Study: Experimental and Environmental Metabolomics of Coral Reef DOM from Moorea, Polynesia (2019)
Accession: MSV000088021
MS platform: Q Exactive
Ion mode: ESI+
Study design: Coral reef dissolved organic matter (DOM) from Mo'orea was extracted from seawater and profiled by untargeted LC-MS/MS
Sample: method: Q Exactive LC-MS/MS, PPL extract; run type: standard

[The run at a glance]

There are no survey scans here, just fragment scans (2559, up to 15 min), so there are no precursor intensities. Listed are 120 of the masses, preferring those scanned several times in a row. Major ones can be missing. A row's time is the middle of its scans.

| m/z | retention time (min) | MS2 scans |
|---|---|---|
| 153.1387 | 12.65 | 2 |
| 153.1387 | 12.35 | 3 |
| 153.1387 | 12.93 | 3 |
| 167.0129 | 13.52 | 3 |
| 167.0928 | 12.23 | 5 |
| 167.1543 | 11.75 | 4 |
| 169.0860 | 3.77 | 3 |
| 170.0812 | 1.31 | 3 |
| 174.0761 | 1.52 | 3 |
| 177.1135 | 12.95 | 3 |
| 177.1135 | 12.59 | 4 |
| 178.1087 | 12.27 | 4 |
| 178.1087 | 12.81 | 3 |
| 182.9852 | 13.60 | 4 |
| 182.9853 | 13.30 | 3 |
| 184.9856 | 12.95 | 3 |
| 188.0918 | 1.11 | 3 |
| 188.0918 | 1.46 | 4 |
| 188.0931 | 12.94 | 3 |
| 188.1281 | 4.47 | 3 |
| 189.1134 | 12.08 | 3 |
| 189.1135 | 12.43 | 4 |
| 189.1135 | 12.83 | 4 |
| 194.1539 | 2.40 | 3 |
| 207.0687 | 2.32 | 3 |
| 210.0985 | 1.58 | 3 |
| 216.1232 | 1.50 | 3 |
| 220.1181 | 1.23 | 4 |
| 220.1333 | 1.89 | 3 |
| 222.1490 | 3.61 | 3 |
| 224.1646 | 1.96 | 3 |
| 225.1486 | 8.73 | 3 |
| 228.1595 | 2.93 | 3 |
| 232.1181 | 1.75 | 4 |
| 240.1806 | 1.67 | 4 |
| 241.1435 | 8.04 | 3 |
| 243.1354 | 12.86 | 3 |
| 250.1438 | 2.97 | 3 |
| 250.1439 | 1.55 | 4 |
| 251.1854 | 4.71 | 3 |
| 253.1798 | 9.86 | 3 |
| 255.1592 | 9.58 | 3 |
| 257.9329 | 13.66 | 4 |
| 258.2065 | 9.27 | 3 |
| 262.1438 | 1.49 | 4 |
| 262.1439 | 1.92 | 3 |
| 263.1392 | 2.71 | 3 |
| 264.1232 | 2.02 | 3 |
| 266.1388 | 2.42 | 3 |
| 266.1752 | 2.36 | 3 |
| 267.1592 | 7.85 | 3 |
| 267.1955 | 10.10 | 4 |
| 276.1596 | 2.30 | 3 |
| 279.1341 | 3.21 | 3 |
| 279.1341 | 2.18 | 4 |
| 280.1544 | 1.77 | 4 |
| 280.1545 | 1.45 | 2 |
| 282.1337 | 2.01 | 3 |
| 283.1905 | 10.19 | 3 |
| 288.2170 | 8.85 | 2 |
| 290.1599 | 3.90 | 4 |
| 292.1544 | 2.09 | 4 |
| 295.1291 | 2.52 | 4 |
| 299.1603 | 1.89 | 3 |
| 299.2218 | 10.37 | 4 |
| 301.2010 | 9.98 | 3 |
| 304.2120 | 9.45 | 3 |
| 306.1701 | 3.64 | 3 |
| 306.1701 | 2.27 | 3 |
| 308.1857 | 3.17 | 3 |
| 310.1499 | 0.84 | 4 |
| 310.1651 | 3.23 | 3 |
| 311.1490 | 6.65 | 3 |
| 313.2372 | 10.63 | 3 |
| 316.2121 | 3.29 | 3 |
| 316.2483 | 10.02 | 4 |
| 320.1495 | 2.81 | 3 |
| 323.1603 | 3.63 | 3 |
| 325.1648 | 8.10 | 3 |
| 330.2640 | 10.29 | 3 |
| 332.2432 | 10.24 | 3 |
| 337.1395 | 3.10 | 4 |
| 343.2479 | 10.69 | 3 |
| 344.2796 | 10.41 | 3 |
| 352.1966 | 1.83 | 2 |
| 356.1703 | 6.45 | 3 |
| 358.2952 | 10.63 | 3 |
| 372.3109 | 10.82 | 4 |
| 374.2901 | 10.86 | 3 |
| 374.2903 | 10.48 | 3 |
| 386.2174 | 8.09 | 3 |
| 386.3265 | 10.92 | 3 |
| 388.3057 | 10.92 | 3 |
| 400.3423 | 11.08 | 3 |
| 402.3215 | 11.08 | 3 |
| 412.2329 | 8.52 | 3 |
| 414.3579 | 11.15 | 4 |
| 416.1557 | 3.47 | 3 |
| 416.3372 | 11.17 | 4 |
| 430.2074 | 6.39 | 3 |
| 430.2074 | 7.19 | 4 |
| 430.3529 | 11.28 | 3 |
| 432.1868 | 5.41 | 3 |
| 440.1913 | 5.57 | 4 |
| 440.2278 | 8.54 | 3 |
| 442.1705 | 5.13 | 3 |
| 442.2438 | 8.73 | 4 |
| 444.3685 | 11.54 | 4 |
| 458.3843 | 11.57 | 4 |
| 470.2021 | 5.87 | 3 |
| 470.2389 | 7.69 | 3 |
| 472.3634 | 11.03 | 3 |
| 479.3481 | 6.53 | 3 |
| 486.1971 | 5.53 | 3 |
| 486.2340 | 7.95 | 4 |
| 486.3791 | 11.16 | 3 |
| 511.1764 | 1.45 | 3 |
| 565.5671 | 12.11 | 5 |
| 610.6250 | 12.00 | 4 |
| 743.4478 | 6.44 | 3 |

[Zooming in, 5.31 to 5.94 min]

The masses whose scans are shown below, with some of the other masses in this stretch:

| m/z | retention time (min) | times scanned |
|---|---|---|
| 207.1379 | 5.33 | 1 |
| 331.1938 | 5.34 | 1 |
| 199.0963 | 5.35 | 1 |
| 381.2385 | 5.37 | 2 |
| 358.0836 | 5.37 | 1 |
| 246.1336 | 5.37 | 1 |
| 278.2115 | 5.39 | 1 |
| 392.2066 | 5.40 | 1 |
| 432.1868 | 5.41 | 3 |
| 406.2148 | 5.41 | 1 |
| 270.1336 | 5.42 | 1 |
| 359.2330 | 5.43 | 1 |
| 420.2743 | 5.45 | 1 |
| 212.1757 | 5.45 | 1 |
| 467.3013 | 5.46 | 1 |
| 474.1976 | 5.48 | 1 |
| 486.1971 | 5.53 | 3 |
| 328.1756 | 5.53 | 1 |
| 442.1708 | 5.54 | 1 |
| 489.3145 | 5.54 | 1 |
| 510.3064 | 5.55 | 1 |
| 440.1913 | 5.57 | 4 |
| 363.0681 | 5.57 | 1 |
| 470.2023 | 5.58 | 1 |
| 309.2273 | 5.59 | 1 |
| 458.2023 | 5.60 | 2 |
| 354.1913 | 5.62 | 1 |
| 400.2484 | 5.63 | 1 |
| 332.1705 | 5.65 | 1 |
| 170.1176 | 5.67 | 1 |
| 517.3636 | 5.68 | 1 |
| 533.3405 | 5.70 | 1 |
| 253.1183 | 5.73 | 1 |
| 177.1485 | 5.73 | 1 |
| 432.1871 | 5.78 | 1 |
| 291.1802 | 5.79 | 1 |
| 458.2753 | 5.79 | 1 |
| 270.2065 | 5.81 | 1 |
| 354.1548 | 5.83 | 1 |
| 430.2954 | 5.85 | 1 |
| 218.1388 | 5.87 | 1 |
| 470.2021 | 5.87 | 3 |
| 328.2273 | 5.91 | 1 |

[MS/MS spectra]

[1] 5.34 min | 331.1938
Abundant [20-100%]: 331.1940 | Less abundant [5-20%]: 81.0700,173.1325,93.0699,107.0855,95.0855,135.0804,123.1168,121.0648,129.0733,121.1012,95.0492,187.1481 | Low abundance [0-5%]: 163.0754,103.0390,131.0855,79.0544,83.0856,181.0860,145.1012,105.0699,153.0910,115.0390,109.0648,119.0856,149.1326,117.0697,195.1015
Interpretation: Ranked ion formulas (unconfirmed): C17H31O4S+ 0.56. The first would be C17H30O4S as [M+H]+. Assuming C17H31O4S+: fragment formulas: 195.1015 C11H15O3+, 187.1481 C14H19+, 181.0860 C10H13O3+, 173.1325 C13H17+, 163.0754 C10H11O2+, 153.0910 C9H13O2+, 149.1326 C11H17+, 145.1012 C11H13+, 135.0804 C9H11O+, 131.0855 C10H11+, 129.0733 C7H13S+, 123.1168 C9H15+, 121.1012 C9H13+, 121.0648 C8H9O+, 119.0856 C9H11+, 117.0697 C9H9+, 115.0390 C5H7O3+, 109.0648 C7H9O+, 107.0855 C8H11+, 105.0699 C8H9+, 103.0390 C4H7O3+, 95.0855 C7H11+, 95.0492 C6H7O+, 93.0699 C7H9+, 83.0856 C6H11+, 81.0700 C6H9+, 79.0544 C6H7+.

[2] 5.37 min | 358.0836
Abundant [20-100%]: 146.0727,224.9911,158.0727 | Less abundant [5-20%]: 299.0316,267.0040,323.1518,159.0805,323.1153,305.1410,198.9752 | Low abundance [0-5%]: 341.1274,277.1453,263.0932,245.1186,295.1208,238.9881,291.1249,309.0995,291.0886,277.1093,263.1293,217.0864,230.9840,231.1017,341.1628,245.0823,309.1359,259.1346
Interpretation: Probably not a sample metabolite as such: calcium adduct ion, CaC10H24NO8S+. (p = 0.54)

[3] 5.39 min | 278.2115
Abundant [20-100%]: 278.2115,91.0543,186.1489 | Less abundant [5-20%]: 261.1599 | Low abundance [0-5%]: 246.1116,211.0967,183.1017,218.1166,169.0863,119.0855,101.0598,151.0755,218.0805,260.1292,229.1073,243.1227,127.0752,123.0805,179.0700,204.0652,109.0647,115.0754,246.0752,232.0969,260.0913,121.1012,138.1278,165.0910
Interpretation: Ion C17H28NO2+, likely [M]+ of C17H28NO2; structure open. (p = 0.81).
Peak formulas, by exact mass: 278.2115 precursor; 186.1489 C10H20NO2+; 151.0755 C9H11O2+; 119.0855 C9H11+; 101.0598 C5H9O2+; 91.0543 C7H7+

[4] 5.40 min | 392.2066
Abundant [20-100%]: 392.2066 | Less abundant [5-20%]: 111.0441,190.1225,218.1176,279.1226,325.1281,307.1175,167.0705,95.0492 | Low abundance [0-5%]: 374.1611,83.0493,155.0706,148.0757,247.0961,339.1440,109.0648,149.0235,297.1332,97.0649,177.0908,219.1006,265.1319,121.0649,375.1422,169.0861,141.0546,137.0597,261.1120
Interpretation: Ranked ion formulas (unconfirmed): C21H30NO6+ 0.61. Assuming C21H30NO6+: assigned product ions: 307.1175 C16H19O6+, 297.1332 C15H21O6+, 279.1226 C15H19O5+, 261.1120 C15H17O4+, 247.0961 C14H15O4+, 218.1176 C13H16NO2+, 190.1225 C12H16NO+, 177.0908 C11H13O2+, 169.0861 C9H13O3+, 167.0705 C9H11O3+, 155.0706 C8H11O3+, 149.0235 C8H5O3+, 141.0546 C7H9O3+, 137.0597 C8H9O2+, 121.0649 C8H9O+, 111.0441 C6H7O2+, 109.0648 C7H9O+, 97.0649 C6H9O+, 95.0492 C6H7O+, 83.0493 C5H7O+.

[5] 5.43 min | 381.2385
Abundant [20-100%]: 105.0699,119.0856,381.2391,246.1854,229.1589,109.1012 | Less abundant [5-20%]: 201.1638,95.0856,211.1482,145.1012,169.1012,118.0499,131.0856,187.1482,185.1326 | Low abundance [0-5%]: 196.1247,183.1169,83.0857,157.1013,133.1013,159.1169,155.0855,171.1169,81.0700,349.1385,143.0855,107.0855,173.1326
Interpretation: Ranked ion formulas (unconfirmed): C20H33N2O5+ 0.75. Assuming C20H33N2O5+: fragment formulas: 246.1854 C16H24NO+, 229.1589 C16H21O+, 201.1638 C15H21+, 187.1482 C14H19+, 185.1326 C14H17+, 183.1169 C14H15+, 169.1012 C13H13+, 145.1012 C11H13+, 131.0856 C10H11+, 119.0856 C9H11+, 118.0499 C4H8NO3+, 109.1012 C8H13+, 105.0699 C8H9+, 95.0856 C7H11+.

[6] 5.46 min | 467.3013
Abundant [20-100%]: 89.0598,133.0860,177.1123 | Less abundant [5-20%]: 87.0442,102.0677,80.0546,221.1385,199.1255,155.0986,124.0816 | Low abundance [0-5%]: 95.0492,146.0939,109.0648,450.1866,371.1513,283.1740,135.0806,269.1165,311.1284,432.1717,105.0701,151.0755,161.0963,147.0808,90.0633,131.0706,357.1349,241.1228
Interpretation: Ranked ion formulas (unconfirmed): C26H43O7+ 0.19. By mass alone: 133.0860 C6H13O3+, 89.0598 C4H9O2+, 87.0442 C4H7O2+. Possible markers: 133.0860 (polyethylene glycol unit), 89.0598 (polyethylene glycol unit).

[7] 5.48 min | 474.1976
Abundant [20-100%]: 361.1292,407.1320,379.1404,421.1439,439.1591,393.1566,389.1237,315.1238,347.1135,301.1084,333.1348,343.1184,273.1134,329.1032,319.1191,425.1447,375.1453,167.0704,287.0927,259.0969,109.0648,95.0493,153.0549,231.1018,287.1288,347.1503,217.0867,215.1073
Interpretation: Ion C21H32NO11+, likely [M+NH4]+ of C21H28O11; structure open. (p = 0.90).
Peak formulas, by exact mass: 439.1591 C21H27O10+; 425.1447 C20H25O10+; 389.1237 C20H21O8+; 361.1292 C19H21O7+; 347.1135 C18H19O7+; 343.1184 C19H19O6+; 329.1032 C18H17O6+; 315.1238 C18H19O5+; 259.0969 C15H15O4+; 231.1018 C14H15O3+; 217.0867 C13H13O3+; 215.1073 C14H15O2+; 167.0704 C9H11O3+; 153.0549 C8H9O3+; 109.0648 C7H9O+; 95.0493 C6H7O+

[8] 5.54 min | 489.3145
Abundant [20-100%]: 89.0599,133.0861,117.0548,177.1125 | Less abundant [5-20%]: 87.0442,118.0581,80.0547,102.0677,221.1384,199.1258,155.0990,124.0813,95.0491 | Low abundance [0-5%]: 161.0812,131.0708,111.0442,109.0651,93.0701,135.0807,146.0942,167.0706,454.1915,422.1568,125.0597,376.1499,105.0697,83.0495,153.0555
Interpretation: By mass alone: 133.0861 C6H13O3+, 117.0548 C5H9O3+, 95.0491 C6H7O+, 89.0599 C4H9O2+, 87.0442 C4H7O2+. Possible markers: 133.0861 (polyethylene glycol unit), 89.0599 (polyethylene glycol unit).

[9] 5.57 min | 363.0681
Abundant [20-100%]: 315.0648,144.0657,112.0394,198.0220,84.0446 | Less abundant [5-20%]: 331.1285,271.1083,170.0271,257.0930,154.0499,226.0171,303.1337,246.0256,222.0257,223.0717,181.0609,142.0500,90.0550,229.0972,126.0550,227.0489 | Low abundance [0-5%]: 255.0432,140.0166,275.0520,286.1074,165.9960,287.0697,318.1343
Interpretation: Ion C13H19N2O6S2+, likely [M+H]+ of C13H18N2O6S2; structure open. (p = 0.87).
Peak formulas, by exact mass: 315.0648 C12H15N2O6S+; 275.0520 C10H15N2O3S2+; 255.0432 C10H11N2O4S+; 246.0256 C9H12NO3S2+; 227.0489 C9H11N2O3S+; 226.0171 C9H8NO4S+; 223.0717 C10H11N2O4+; 222.0257 C7H12NO3S2+; 198.0220 C8H8NO3S+; 181.0609 C8H9N2O3+; 170.0271 C7H8NO2S+; 154.0499 C7H8NO3+; 144.0657 C6H10NO3+; 142.0500 C6H8NO3+; 140.0166 C6H6NOS+; 126.0550 C6H8NO2+; 112.0394 C5H6NO2+; 90.0550 C3H8NO2+; 84.0446 C4H6NO+

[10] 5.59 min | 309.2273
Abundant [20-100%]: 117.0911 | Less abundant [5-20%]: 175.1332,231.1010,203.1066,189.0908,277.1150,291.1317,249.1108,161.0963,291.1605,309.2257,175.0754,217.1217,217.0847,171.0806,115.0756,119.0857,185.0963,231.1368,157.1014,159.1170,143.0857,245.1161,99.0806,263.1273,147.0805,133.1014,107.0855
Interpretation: Ion C15H33O6+, likely [M+H]+ of C15H32O6; structure open. (p = 0.76).
Peak formulas, by exact mass: 309.2257 precursor; 175.1332 C9H19O3+; 161.0963 C11H13O+; 159.1170 C12H15+; 157.1014 C12H13+; 147.0805 C10H11O+; 143.0857 C11H11+; 133.1014 C10H13+; 119.0857 C9H11+; 117.0911 C6H13O2+; 115.0756 C6H11O2+; 107.0855 C8H11+; 99.0806 C6H11O+
Possible structures for C15H32O6 [M+H]+ (probability): PPG (5), CC(O)COC(C)COC(C)COC(C)COC(C)CO, p=21%; CC(O)COC(C)COCC(C)OCC(C)OCC(C)O, p=6%; CC(O)COCC(C)OC(C)COCC(C)OC(C)CO, p=4%; something else, p=69%

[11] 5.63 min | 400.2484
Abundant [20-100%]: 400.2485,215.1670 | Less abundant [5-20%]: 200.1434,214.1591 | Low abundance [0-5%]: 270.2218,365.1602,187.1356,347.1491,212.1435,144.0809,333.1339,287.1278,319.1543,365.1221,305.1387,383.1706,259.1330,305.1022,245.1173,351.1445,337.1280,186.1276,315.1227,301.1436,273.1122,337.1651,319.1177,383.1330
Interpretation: Ion formula probably C24H34NO4+. (p = 0.90).
Peak formulas, by exact mass: 400.2485 precursor; 287.1278 C17H19O4+; 270.2218 C19H28N+; 259.1330 C16H19O3+; 215.1670 C15H21N+•; 214.1591 C15H20N+; 212.1435 C15H18N+; 200.1434 C14H18N+; 144.0809 C10H10N+

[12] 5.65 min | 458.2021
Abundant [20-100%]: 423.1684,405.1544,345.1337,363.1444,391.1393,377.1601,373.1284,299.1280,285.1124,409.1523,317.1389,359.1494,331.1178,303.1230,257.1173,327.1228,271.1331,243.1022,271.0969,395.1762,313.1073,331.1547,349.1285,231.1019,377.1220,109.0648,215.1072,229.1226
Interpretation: Ion C21H32NO10+, likely [M+NH4]+ of C21H28O10; structure open. (p = 0.95).
Peak formulas, by exact mass: 405.1544 C21H25O8+; 391.1393 C20H23O8+; 377.1601 C20H25O7+; 373.1284 C20H21O7+; 363.1444 C19H23O7+; 359.1494 C20H23O6+; 349.1285 C18H21O7+; 345.1337 C19H21O6+; 331.1547 C19H23O5+; 331.1178 C18H19O6+; 327.1228 C19H19O5+; 317.1389 C18H21O5+; 313.1073 C18H17O5+; 299.1280 C18H19O4+; 243.1022 C15H15O3+; 231.1019 C14H15O3+; 229.1226 C15H17O2+; 215.1072 C14H15O2+; 109.0648 C7H9O+

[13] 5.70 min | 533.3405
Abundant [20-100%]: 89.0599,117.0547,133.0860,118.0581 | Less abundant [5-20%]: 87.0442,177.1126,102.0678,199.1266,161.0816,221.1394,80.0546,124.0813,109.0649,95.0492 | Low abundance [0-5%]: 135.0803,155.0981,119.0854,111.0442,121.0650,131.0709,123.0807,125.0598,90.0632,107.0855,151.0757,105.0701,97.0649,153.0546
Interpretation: By mass alone: 133.0860 C6H13O3+, 117.0547 C5H9O3+, 109.0649 C7H9O+, 95.0492 C6H7O+, 89.0599 C4H9O2+, 87.0442 C4H7O2+. Possible markers: 133.0860 (polyethylene glycol unit), 89.0599 (polyethylene glycol unit).

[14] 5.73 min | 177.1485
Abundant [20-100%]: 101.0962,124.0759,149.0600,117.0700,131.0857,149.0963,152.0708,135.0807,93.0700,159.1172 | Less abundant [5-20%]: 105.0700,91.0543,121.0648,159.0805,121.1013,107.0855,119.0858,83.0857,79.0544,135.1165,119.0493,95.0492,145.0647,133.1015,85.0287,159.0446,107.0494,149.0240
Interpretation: Ion C9H21O3+, likely [M+H]+ of C9H20O3; structure open. Much of the strong signal is not assigned to this ion.

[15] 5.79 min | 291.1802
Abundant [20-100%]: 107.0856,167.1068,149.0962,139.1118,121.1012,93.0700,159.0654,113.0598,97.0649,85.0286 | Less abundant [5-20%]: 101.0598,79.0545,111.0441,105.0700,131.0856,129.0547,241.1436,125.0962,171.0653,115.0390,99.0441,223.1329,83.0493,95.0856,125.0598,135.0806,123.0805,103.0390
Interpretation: Ion C14H27O6+, likely [M+H]+ of C14H26O6; structure open. (p = 0.88).
Peak formulas, by exact mass: 241.1436 C13H21O4+; 223.1329 C13H19O3+; 159.0654 C7H11O4+; 149.0962 C10H13O+; 139.1118 C9H15O+; 135.0806 C9H11O+; 131.0856 C10H11+; 129.0547 C6H9O3+; 125.0962 C8H13O+; 125.0598 C7H9O2+; 123.0805 C8H11O+; 121.1012 C9H13+; 115.0390 C5H7O3+; 113.0598 C6H9O2+; 111.0441 C6H7O2+; 107.0856 C8H11+; 105.0700 C8H9+; 103.0390 C4H7O3+; 101.0598 C5H9O2+; 99.0441 C5H7O2+; 97.0649 C6H9O+; 95.0856 C7H11+; 93.0700 C7H9+; 85.0286 C4H5O2+; 83.0493 C5H7O+; 79.0545 C6H7+

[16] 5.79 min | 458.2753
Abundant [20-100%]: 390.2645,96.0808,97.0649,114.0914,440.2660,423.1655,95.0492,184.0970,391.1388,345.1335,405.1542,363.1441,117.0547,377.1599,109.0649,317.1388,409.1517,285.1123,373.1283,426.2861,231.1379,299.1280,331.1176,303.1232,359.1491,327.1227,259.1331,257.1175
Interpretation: Ion formula probably C23H40NO8+.

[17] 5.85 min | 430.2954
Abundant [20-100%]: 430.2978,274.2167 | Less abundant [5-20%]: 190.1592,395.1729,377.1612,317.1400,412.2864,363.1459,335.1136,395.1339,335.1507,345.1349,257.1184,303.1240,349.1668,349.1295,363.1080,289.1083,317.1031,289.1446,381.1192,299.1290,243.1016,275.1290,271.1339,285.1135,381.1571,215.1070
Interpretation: Ion formula probably C26H40NO4+.

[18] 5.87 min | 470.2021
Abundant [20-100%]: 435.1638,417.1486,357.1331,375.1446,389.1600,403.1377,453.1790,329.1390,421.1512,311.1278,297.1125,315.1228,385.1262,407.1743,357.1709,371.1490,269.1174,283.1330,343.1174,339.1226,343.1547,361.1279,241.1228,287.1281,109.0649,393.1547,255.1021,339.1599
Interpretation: Ion C22H32NO10+, likely [M+NH4]+ of C22H28O10; structure open. (p = 0.97).
Peak formulas, by exact mass: 393.1547 C20H25O8+; 389.1600 C21H25O7+; 375.1446 C20H23O7+; 371.1490 C21H23O6+; 361.1279 C19H21O7+; 357.1709 C21H25O5+; 357.1331 C20H21O6+; 343.1547 C20H23O5+; 343.1174 C19H19O6+; 339.1599 C21H23O4+; 339.1226 C20H19O5+; 329.1390 C19H21O5+; 311.1278 C19H19O4+; 287.1281 C17H19O4+; 255.1021 C16H15O3+; 241.1228 C16H17O2+; 109.0649 C7H9O+

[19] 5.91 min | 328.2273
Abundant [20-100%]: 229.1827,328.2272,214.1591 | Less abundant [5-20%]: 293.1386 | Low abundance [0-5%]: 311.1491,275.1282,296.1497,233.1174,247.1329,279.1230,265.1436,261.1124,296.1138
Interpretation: Ion formula probably C21H30NO2+. (p = 0.80).
Peak formulas, by exact mass: 328.2272 precursor; 229.1827 C16H23N+•; 214.1591 C15H20N+

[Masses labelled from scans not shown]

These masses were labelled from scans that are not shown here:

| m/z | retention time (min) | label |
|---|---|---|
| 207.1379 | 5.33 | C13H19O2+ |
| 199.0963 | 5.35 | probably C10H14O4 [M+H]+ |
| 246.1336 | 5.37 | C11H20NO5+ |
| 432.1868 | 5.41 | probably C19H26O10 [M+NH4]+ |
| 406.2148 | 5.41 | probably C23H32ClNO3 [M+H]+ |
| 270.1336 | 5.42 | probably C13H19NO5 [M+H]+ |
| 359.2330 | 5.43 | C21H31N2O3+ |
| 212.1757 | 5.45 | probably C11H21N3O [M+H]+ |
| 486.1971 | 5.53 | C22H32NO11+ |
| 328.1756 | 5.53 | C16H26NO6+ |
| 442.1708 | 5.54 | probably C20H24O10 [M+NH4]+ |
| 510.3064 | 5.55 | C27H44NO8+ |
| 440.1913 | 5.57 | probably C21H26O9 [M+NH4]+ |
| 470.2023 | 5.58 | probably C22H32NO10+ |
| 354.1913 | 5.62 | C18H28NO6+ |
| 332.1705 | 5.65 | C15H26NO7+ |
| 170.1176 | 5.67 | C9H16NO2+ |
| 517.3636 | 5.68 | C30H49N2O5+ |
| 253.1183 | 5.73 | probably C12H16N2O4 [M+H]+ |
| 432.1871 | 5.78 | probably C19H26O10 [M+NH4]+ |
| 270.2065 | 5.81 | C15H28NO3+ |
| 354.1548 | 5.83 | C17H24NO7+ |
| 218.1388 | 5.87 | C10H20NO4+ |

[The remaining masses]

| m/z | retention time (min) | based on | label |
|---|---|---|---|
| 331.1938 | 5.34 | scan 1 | not assigned |
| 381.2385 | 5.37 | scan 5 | not assigned |
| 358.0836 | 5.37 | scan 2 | probably a calcium adduct ion |
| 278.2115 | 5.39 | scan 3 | probably C17H28NO2 [M]+ |
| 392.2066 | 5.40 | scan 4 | not assigned |
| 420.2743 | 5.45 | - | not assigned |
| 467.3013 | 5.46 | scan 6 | not assigned |
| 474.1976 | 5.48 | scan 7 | probably C21H28O11 [M+NH4]+ |
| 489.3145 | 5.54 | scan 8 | not assigned |
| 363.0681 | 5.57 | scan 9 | probably C13H18N2O6S2 [M+H]+ |
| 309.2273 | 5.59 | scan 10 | probably C15H32O6 [M+H]+ |
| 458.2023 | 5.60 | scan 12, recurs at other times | probably C21H28O10 [M+NH4]+ (perhaps background, or a peak's tail) |
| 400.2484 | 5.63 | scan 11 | tentatively C24H34NO4+ |
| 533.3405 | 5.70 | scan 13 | not assigned |
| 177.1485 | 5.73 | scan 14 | probably C9H20O3 [M+H]+ (the spectrum may be mixed) |
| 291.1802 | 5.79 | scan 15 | probably C14H26O6 [M+H]+ |
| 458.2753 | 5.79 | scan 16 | tentatively C23H40NO8+ |
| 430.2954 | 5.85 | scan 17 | tentatively C26H40NO4+ |
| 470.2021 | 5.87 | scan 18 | probably C22H28O10 [M+NH4]+ |
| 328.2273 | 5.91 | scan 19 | tentatively C21H30NO2+ |